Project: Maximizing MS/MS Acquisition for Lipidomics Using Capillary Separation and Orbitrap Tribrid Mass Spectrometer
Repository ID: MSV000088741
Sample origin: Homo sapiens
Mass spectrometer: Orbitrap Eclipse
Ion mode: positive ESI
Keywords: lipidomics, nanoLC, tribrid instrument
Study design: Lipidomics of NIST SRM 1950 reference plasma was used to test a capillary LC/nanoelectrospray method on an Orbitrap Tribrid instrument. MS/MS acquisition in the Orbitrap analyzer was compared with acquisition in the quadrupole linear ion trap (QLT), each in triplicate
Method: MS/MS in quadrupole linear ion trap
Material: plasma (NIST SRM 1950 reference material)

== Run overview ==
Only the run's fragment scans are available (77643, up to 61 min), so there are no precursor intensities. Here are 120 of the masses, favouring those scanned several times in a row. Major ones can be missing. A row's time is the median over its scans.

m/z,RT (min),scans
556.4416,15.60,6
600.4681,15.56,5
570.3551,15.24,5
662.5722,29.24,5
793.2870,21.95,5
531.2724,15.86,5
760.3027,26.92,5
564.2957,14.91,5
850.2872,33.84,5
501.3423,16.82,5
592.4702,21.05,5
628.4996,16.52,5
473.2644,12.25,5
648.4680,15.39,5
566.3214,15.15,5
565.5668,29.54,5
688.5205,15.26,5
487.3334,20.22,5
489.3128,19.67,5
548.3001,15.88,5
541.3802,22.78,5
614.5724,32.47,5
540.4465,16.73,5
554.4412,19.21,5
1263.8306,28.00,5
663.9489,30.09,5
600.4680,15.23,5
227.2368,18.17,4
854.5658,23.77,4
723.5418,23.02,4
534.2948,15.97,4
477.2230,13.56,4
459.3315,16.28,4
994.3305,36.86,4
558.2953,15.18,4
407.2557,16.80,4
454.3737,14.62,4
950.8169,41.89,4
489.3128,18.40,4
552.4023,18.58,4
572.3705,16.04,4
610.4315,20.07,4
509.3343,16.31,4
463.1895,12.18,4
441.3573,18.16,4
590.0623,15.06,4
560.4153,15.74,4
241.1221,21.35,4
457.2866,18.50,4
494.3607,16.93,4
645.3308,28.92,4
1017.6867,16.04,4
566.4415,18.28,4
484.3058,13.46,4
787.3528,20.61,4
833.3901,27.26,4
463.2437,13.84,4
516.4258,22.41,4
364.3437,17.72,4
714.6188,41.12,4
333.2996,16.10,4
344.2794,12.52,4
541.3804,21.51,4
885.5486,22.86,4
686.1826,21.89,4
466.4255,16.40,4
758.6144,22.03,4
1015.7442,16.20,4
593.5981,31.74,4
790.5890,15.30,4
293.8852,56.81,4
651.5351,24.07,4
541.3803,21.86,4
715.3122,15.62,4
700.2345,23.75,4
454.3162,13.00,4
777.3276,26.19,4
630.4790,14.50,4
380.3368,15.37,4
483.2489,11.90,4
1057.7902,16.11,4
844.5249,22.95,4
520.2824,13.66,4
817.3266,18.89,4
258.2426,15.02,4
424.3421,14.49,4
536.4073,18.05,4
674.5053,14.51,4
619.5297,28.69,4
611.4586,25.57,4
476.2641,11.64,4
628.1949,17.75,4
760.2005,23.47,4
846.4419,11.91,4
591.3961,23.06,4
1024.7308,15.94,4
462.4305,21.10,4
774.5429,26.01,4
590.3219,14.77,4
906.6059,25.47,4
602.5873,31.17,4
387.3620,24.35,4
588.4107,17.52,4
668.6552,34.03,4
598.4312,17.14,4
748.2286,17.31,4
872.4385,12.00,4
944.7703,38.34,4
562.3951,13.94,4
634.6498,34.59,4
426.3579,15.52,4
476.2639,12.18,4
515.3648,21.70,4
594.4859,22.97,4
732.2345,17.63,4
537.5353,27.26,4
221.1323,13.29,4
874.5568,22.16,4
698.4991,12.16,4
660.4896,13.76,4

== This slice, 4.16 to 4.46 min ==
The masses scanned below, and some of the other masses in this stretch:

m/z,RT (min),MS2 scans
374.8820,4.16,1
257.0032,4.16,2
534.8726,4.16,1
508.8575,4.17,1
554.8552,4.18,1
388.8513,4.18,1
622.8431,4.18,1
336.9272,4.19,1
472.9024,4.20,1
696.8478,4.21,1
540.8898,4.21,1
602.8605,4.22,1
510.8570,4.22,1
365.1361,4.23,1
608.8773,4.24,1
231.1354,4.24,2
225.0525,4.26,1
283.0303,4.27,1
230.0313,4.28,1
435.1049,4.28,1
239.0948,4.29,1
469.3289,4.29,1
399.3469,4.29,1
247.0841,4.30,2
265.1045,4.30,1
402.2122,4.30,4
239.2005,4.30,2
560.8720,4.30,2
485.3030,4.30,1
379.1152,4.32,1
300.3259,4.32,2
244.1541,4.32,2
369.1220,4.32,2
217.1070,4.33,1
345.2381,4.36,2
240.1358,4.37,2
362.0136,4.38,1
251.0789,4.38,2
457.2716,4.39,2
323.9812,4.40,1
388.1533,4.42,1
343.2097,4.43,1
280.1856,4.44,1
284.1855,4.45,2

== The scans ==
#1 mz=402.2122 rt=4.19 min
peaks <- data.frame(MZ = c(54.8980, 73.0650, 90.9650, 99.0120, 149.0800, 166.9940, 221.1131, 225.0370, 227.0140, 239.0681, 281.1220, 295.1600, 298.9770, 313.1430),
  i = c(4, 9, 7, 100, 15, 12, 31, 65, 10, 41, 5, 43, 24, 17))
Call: Reads as siloxane background ion. A better scan would help confirm this. (p = 0.93)

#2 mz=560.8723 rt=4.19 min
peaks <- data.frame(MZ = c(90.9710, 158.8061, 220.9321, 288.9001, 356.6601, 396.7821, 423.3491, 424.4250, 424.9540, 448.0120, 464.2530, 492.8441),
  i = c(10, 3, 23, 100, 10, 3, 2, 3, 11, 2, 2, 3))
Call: Reads as inorganic or metal-containing ion. (p = 0.65)

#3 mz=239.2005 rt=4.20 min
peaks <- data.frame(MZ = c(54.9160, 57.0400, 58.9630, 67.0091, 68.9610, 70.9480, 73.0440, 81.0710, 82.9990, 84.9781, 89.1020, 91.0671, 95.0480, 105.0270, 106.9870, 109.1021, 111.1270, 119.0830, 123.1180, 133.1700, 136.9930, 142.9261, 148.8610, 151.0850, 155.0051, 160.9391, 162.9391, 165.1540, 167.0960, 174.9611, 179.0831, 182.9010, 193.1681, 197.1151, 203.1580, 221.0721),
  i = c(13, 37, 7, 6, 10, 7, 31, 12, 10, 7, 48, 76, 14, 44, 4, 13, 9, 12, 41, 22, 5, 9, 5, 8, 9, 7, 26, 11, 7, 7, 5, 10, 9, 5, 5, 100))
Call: Best ion formula, uncertain: C15H27O2+. Much of the strong signal is not assigned to this ion.

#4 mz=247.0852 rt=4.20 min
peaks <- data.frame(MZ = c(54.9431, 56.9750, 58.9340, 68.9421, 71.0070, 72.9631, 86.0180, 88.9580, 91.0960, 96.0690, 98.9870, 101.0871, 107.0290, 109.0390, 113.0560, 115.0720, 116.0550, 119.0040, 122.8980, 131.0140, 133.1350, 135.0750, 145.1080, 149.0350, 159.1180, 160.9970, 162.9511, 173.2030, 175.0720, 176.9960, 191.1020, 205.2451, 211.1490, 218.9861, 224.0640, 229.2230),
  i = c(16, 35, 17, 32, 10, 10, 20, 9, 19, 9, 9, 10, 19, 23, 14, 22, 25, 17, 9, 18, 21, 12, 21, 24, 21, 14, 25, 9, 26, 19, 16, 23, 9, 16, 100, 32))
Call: Unknown.

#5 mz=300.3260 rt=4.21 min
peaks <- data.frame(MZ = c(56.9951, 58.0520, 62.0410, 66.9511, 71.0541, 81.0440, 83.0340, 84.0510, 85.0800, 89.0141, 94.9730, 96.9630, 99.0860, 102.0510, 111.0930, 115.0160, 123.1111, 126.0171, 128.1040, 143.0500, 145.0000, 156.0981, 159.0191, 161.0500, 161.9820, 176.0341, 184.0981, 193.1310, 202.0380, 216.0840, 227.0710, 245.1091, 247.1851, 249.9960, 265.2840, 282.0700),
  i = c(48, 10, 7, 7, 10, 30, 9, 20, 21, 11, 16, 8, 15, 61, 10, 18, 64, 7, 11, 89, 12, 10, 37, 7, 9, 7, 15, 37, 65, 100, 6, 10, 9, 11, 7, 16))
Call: Unassigned.

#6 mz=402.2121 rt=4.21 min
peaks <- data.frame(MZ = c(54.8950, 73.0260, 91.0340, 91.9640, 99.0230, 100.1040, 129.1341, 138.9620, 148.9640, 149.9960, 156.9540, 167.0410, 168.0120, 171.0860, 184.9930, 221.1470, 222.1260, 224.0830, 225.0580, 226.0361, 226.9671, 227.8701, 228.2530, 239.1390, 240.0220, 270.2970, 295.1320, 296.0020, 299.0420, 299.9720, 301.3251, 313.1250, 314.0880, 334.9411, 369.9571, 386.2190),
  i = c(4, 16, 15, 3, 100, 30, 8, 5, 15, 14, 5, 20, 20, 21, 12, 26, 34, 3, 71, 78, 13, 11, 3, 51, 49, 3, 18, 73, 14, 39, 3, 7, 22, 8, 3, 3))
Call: Reads as siloxane background ion. A better scan would help confirm this. (p = 0.93)

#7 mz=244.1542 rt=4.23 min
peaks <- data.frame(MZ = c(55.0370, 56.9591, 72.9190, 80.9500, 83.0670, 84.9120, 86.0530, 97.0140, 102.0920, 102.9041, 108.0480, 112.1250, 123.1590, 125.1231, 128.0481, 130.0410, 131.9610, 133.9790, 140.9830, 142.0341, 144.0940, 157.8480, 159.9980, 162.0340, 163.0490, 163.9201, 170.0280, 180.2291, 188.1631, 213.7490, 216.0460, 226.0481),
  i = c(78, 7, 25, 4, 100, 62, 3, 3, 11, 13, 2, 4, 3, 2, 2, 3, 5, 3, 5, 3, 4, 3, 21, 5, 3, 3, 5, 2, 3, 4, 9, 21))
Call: Composition C12H22NO4+; not identified further. A better scan would help confirm this. Much of the strong signal is not assigned to this ion.

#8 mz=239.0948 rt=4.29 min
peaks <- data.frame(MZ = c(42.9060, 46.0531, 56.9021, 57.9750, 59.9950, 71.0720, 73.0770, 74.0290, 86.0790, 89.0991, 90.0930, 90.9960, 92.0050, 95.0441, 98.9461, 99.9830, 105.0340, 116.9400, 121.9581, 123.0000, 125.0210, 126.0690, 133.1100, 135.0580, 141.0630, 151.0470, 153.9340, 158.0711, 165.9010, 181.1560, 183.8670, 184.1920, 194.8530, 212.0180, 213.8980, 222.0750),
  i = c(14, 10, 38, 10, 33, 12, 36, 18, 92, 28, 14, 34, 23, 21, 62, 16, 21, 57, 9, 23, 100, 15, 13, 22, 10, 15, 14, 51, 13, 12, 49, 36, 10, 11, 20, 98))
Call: Unknown.

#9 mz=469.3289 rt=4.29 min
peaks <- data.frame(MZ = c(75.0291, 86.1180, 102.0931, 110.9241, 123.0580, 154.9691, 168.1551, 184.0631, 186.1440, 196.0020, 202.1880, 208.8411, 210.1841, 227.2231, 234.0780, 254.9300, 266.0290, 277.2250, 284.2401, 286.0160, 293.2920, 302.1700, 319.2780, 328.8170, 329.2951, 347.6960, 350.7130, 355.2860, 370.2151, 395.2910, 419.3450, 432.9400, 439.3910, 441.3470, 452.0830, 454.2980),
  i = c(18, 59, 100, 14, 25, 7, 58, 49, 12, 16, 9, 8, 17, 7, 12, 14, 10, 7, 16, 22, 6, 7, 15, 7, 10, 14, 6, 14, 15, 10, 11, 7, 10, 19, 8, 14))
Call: Best ion formula, uncertain: C28H46NaO4+. This ion alone may not settle the call.

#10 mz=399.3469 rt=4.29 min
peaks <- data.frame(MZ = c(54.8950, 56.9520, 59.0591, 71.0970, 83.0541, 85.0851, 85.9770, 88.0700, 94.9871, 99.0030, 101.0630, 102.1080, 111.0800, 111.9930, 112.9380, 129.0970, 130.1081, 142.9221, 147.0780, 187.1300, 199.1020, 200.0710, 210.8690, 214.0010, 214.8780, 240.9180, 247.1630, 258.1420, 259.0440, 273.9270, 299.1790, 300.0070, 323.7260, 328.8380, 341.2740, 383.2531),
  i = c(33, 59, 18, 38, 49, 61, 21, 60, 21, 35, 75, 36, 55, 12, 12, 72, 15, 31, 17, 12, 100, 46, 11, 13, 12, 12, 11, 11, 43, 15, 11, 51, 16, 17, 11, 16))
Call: Best ion formula, uncertain: C24H47O4+. Much of the strong signal is not assigned to this ion.

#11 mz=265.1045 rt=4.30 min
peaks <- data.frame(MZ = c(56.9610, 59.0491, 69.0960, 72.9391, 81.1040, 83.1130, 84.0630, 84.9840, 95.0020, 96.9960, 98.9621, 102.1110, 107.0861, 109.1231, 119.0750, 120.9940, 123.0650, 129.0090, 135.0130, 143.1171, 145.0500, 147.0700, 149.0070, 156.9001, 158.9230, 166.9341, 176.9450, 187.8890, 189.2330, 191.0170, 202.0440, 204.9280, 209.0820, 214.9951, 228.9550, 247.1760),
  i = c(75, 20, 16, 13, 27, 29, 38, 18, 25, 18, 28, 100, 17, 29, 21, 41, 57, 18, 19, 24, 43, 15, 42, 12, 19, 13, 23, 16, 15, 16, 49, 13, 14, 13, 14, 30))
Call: Not annotated.

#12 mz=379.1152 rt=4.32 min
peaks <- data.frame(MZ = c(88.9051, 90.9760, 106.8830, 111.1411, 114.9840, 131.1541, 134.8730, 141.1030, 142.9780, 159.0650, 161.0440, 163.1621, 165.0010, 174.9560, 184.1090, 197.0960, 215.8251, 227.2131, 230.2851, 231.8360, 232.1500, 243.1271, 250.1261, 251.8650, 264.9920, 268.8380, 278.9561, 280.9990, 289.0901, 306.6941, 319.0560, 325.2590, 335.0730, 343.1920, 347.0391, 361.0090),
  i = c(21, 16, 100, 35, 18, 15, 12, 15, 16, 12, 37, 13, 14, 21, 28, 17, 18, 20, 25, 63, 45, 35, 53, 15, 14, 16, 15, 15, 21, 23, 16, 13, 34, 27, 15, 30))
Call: Best ion formula, uncertain: C20H20NaO6+. Much of the strong signal is not assigned to this ion.

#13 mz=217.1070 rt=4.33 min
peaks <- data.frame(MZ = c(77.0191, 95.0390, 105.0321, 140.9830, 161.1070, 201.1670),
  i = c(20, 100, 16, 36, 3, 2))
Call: Best ion formula, uncertain: C10H17O5+. This ion alone may not settle the call. Much of the strong signal is not assigned to this ion.

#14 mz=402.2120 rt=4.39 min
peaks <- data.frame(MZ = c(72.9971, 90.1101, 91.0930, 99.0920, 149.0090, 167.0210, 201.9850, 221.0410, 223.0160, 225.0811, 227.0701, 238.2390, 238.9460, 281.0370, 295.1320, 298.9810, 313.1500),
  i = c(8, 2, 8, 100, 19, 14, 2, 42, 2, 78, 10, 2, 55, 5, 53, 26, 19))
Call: Reads as siloxane background ion. A better scan would help confirm this. (p = 0.93)

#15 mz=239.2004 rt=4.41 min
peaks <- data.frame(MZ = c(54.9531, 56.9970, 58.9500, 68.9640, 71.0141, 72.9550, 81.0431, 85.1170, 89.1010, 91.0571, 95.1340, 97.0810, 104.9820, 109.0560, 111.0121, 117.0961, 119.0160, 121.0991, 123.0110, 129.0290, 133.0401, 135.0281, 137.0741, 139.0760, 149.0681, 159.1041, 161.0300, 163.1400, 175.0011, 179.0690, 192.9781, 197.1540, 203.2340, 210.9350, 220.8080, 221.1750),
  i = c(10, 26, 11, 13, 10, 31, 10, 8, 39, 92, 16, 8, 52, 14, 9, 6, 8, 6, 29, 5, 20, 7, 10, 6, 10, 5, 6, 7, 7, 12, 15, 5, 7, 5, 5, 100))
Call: Best ion formula, uncertain: C15H27O2+. Much of the strong signal is not assigned to this ion.

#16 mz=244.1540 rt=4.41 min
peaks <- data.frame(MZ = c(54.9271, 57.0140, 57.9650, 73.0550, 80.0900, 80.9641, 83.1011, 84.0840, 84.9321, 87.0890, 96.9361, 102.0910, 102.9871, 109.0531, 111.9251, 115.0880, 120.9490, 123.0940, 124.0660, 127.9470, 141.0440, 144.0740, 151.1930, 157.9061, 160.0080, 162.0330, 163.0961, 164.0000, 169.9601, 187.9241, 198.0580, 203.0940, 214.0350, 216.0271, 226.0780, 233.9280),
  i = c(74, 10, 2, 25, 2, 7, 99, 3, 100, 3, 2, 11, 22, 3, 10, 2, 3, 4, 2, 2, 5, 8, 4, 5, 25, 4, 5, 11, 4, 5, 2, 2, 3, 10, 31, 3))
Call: Composition C12H22NO4+; not identified further. A better scan would help confirm this. Much of the strong signal is not assigned to this ion.

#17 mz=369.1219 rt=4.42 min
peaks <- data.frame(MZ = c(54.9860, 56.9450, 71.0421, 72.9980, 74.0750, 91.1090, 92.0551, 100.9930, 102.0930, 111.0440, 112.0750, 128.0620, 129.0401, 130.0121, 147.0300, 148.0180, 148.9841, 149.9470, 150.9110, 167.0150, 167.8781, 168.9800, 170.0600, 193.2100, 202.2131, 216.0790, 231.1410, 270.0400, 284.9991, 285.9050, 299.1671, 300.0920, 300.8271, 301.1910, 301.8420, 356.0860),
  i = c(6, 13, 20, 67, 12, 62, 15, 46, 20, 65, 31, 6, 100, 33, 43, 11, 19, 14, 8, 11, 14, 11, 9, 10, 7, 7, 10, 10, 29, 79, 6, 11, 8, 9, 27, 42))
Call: No annotation.

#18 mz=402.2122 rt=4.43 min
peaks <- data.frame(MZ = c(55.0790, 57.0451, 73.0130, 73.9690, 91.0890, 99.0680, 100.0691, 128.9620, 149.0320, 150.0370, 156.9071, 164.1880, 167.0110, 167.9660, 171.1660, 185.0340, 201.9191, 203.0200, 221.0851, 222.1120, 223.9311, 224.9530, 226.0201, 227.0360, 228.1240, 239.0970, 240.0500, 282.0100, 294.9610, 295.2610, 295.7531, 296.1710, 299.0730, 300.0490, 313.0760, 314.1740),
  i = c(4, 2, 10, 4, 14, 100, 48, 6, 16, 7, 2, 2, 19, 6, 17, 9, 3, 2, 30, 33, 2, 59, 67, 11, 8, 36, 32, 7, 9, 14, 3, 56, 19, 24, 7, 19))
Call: Reads as siloxane background ion. A better scan would help confirm this. (p = 0.93)

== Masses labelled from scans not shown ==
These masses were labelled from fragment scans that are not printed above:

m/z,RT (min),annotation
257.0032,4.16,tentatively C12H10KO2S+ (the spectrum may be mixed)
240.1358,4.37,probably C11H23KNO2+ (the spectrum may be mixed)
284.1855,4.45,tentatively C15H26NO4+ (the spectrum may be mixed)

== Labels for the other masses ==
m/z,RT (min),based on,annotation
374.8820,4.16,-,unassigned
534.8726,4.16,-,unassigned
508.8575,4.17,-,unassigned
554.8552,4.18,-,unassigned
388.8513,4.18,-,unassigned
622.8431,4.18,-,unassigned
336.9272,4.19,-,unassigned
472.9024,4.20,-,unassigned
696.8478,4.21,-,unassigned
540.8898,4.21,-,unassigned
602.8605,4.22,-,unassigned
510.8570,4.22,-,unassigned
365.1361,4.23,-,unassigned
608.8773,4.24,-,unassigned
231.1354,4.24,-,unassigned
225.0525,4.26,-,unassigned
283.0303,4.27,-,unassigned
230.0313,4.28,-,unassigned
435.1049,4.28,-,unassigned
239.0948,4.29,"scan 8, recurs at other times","unassigned (perhaps background, or a peak's tail)"
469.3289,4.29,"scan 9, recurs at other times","tentatively C28H46NaO4+ (perhaps background, or a peak's tail)"
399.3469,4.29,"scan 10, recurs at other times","tentatively C24H47O4+ (the spectrum may be mixed) (perhaps background, or a peak's tail)"
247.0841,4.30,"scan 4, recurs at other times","unassigned (perhaps background, or a peak's tail)"
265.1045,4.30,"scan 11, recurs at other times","unassigned (perhaps background, or a peak's tail)"
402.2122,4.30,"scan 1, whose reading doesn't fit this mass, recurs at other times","unassigned (perhaps background, or a peak's tail)"
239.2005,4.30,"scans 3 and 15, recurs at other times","tentatively C15H27O2+ (the spectrum may be mixed) (perhaps background, or a peak's tail)"
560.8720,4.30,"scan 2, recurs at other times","probably an inorganic or metal-containing ion (perhaps background, or a peak's tail)"
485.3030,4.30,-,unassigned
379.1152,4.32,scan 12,tentatively C20H20NaO6+ (the spectrum may be mixed)
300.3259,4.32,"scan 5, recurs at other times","unassigned (perhaps background, or a peak's tail)"
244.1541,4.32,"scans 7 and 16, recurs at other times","probably C12H22NO4+ (the spectrum may be mixed) (perhaps background, or a peak's tail)"
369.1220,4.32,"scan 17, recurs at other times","unassigned (perhaps background, or a peak's tail)"
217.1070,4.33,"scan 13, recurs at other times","tentatively C10H17O5+ (the spectrum may be mixed) (perhaps background, or a peak's tail)"
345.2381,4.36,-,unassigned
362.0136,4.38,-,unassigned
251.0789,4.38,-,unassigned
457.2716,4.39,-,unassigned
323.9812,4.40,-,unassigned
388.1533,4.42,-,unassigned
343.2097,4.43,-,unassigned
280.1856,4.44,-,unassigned